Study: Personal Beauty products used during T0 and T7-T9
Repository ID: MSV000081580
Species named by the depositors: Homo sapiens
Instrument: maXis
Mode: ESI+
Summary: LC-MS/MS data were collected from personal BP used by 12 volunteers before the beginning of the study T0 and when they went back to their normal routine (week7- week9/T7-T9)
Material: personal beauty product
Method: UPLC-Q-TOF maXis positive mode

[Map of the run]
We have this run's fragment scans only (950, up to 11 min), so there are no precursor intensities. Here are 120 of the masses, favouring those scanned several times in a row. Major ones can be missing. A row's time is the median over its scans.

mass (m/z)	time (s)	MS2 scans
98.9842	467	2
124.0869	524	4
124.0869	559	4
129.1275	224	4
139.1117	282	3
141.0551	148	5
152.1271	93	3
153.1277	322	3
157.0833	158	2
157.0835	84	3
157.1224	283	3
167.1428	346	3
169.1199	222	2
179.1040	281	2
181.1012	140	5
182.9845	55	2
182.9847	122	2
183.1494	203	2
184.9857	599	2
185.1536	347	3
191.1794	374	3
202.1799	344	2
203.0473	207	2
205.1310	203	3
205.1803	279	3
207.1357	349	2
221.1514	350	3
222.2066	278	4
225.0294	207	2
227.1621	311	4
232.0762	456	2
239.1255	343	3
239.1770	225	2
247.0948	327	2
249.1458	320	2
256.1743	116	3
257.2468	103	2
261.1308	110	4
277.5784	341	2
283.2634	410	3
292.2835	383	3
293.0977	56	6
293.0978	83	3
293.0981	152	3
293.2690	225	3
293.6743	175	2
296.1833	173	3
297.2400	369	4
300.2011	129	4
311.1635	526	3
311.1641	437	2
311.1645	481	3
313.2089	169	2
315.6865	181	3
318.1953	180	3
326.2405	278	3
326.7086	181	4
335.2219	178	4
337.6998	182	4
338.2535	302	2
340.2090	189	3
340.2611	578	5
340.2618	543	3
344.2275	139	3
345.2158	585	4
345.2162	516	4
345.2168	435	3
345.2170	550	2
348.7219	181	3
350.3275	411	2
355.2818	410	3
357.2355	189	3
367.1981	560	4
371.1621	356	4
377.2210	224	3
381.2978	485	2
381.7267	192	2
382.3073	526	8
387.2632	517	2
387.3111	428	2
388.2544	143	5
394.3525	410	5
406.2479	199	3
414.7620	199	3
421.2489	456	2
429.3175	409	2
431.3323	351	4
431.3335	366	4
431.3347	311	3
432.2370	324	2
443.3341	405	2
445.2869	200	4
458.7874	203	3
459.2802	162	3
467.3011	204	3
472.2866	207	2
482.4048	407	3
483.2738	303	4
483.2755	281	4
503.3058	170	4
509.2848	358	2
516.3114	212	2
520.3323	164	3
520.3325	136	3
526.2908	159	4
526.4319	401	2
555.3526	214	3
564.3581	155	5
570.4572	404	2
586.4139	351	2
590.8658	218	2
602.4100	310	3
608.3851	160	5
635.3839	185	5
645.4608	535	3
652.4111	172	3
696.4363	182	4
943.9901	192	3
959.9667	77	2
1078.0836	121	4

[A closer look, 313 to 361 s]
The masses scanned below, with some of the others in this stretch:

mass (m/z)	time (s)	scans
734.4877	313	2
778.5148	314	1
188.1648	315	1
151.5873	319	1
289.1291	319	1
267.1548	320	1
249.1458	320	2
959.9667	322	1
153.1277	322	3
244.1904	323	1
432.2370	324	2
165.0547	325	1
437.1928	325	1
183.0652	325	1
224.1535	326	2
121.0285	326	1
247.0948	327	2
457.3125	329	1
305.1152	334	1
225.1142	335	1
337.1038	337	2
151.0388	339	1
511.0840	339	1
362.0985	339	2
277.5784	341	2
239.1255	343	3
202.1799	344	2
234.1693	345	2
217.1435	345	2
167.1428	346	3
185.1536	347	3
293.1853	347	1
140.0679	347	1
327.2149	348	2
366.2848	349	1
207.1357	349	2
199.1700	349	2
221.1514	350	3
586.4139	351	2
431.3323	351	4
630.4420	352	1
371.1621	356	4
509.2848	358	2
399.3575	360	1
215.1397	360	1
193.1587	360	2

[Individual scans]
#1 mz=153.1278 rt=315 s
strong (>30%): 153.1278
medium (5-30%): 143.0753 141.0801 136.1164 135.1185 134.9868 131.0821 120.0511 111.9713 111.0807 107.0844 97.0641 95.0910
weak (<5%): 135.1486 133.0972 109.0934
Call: Likely formula C10H16O ([M+H]+, ion C10H17O+).

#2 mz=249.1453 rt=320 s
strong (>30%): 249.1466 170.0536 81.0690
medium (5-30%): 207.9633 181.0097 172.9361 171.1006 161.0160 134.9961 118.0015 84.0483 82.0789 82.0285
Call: Tentative composition C13H22NaO3+. This ion alone may not settle the call.

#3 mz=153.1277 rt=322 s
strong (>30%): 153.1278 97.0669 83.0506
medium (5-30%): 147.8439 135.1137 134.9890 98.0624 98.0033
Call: Tentative composition C10H17O+. Much of the strong signal is not assigned to this ion.

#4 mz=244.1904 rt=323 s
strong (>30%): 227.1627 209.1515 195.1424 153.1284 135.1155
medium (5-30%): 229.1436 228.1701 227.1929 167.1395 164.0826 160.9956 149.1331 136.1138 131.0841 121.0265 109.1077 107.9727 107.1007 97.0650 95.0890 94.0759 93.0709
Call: The ion is C13H26NO3+. Estimated probability 0.97.
Peak assignments: 227.1627 C13H23O3+ | 209.1515 C13H21O2+ | 153.1284 C10H17O+ | 149.1331 C11H17+ | 135.1155 C10H15+ | 131.0841 C10H11+ | 97.0650 C6H9O+ | 93.0709 C7H9+
Ranked candidates for C13H22O3 [M+NH4]+: 0.25 Methyl dihydrojasmonate, CCCCCC1C(=O)CCC1CC(=O)OC | 0.04 methyl 2-(3-hydroxy-2-pentylcyclopent-2-en-1-yl)acetate, CCCCCC1=C(O)CCC1CC(=O)OC | 0.71 none of these

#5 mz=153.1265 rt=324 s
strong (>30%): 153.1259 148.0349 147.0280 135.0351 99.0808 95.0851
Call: Tentative composition C10H17O+. This scan alone may not settle the call.

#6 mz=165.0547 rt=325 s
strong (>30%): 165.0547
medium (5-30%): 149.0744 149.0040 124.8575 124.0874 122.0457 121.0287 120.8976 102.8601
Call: Tentative composition C9H9O3+.

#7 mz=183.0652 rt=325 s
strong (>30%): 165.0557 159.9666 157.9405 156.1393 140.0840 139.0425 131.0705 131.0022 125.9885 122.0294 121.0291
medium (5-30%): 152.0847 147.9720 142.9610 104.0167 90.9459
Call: Likely formula C9H10O4 ([M+H]+, ion C9H11O4+). Much of the strong signal is not assigned to this ion.

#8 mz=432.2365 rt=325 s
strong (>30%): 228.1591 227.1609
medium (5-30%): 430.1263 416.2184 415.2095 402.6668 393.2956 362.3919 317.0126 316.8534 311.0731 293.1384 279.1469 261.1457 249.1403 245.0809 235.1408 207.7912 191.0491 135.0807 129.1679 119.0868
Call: The ion is C24H34NO6+. This scan alone may not settle the call. Estimated probability 0.94.
Peak assignments: 415.2095 C24H31O6+ | 293.1384 C16H21O5+ | 245.0809 C14H13O4+ | 228.1591 C12H22NO3+ | 135.0807 C9H11O+ | 119.0868 C9H11+

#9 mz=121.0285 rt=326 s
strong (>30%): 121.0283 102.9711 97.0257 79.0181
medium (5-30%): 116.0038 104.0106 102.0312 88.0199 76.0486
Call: Tentative composition C7H5O2+. May be an in-source fragment.

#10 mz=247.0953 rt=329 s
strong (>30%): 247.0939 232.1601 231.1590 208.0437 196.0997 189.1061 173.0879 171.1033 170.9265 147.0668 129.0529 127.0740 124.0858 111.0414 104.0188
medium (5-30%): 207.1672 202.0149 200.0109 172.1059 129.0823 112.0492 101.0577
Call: Tentative composition C14H15O4+. This ion alone may not settle the call. Much of the strong signal is not assigned to this ion.

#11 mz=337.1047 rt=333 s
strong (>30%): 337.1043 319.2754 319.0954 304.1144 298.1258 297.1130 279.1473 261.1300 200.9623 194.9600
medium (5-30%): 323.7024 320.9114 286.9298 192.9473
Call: The ion is C18H18NaO5+. This ion alone may not settle the call. Much of the strong signal is not assigned to this ion.

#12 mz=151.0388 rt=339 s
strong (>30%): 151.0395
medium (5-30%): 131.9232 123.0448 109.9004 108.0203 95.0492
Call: Likely formula C8H6O3 ([M+H]+, ion C8H7O3+). Estimated probability 0.88.
Peak assignments: 151.0395 C8H7O3+ precursor | 123.0448 C7H7O2+ | 95.0492 C6H7O+
Ranked candidates for C8H6O3 [M+H]+: 0.28 Cc1cc(O)c2c(c1C=O)O2 | 0.08 4-methoxy-6-oxabicyclo[3.2.1]octa-1(8),2,4-trien-7-one, COc1ccc2cc1OC2=O | 0.07 Cc1c(O)cc(C=O)c2c1O2 | 0.04 COc1c2ccc(C=O)c1O2 | 0.53 none of these

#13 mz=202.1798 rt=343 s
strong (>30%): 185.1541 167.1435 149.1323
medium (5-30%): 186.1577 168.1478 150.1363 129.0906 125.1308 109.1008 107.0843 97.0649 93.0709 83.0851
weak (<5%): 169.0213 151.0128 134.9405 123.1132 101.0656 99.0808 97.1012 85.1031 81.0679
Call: Likely formula C11H20O2 ([M+NH4]+, ion C11H24NO2+). Estimated probability 0.93.
Peak assignments: 185.1541 C11H21O2+ | 167.1435 C11H19O+ | 149.1323 C11H17+ | 129.0906 C7H13O2+ | 109.1008 C8H13+ | 107.0843 C8H11+ | 97.0649 C6H9O+ | 93.0709 C7H9+ | 83.0851 C6H11+

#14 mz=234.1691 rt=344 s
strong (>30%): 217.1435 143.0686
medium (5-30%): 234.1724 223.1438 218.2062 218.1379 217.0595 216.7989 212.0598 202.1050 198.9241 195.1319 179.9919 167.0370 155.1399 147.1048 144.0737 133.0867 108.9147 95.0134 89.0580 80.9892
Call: Neutral losses: NH3 to 217.1435.

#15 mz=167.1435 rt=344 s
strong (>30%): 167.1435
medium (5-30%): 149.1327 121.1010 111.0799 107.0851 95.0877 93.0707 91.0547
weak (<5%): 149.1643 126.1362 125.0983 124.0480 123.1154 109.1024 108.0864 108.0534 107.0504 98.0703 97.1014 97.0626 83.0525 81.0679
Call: Elutes with scan 13, and together they fit one molecule, C11H20O2, as [M+NH4]+ there and [M+H-H2O]+ here. So this ion is probably C11H19O+.
Peak assignments: 167.1435 C11H19O+ precursor | 149.1327 C11H17+ | 123.1154 C9H15+ | 121.1010 C9H13+ | 111.0799 C7H11O+ | 109.1024 C8H13+ | 107.0851 C8H11+ | 97.1014 C7H13+ | 93.0707 C7H9+ | 91.0547 C7H7+
Ranked candidates: 0.04 2,3-dimethyl-2-prop-2-enylcyclohexan-1-one, C=CCC1(C)C(=O)CCCC1C as [M+H]+ | 0.04 4,4-dimethyl-2-prop-2-enylcyclohexan-1-one, C=CCC1CC(C)(C)CCC1=O as [M+H]+ | 0.03 delta-Undecalactone, CCCCCCC1CCCC(=O)O1 as [M+H-H2O]+ | 0.89 none of these

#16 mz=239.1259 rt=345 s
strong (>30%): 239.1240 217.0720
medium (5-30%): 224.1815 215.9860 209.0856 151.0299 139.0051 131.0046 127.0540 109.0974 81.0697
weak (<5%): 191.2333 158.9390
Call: Low-mass fragments fit 81.0697 C6H9+.

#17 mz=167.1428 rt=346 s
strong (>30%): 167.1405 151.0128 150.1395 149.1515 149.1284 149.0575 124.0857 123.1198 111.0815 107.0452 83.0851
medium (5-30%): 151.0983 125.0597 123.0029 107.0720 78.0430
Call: Comes out with scan 13, and together they fit one molecule, C11H20O2, as [M+NH4]+ there and [M+H-H2O]+ here. Going by this scan only: Low-mass fragments fit 111.0815 C7H11O+, 83.0851 C6H11+.

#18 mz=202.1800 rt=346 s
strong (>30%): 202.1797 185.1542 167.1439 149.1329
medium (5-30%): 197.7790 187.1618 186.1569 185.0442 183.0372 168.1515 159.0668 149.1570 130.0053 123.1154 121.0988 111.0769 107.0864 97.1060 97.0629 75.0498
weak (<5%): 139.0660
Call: [M+NH4]+ of C11H20O2; a weak lead is gamma-Undecalactone, CCCCCCCC1CCC(=O)O1 or something close to it.

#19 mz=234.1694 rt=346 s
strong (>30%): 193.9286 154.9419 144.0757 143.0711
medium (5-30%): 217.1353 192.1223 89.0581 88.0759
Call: Tentative composition C11H24NO4+. Much of the strong signal is not assigned to this ion.

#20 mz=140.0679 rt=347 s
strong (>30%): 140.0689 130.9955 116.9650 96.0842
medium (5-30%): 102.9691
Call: Tentative composition C5H11NNaO2+. This ion alone may not settle the call. Much of the strong signal is not assigned to this ion.

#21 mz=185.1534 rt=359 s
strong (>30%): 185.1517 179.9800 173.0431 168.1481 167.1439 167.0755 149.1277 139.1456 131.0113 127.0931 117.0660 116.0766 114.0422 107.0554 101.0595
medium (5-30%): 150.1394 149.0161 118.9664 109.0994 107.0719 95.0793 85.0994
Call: This mass peaks at the same time as that of scan 18, and the two masses fit one molecule, C11H20O2, as [M+NH4]+ there and [M+H]+ here. The ion is then C11H21O2+.

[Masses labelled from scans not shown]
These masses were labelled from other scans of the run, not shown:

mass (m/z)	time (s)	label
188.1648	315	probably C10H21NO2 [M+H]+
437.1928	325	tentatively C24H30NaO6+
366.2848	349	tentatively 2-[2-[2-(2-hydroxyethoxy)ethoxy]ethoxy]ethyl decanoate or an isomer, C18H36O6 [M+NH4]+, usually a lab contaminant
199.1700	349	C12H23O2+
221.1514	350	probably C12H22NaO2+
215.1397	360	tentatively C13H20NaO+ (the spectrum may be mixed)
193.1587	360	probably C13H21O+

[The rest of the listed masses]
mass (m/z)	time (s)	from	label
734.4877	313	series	likely a PEG-type polymer or detergent, one of a series with steps of C2H4O
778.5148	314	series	likely a PEG-type polymer or detergent, one of a series with steps of C2H4O
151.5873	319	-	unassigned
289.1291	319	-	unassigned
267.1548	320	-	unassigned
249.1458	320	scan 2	tentatively C13H22NaO3+
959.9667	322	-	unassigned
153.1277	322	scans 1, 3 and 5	probably C10H16O [M+H]+
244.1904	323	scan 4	C13H26NO3+
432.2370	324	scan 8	probably C24H34NO6+
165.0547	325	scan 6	tentatively C9H9O3+
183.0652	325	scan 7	probably C9H10O4 [M+H]+ (the spectrum may be mixed)
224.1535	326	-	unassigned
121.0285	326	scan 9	tentatively C7H5O2+
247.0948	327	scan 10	tentatively C14H15O4+ (the spectrum may be mixed)
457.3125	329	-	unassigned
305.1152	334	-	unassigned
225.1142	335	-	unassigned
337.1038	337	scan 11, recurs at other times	probably C18H18NaO5+ (the spectrum may be mixed) (perhaps background, or a peak's tail)
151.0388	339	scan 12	probably C8H6O3 [M+H]+
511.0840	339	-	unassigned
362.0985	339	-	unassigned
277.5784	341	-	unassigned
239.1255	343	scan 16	unassigned
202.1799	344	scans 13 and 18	tentatively gamma-Undecalactone or an isomer, C11H20O2 [M+NH4]+
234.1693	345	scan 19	tentatively C11H24NO4+ (the spectrum may be mixed)
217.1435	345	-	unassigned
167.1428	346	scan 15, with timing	probably [M+H-H2O]+ of the molecule that gives 202.1799 (tentatively gamma-Undecalactone or an isomer)
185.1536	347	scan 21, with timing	probably [M+H]+ of the molecule that gives 202.1799 (tentatively gamma-Undecalactone or an isomer)
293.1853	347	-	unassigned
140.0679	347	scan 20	tentatively C5H11NNaO2+ (the spectrum may be mixed)
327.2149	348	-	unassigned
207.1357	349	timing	probably [M+Na]+ of the molecule that gives 202.1799 (tentatively gamma-Undecalactone or an isomer)
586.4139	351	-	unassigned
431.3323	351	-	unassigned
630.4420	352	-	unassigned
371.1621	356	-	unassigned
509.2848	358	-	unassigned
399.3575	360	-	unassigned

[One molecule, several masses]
- At 344 s, 4 masses probably come from one molecule, tentatively gamma-Undecalactone or an isomer (C11H20O2): 202.1799 [M+NH4]+, 185.1536 [M+H]+, 207.1357 [M+Na]+ and 167.1428 [M+H-H2O]+.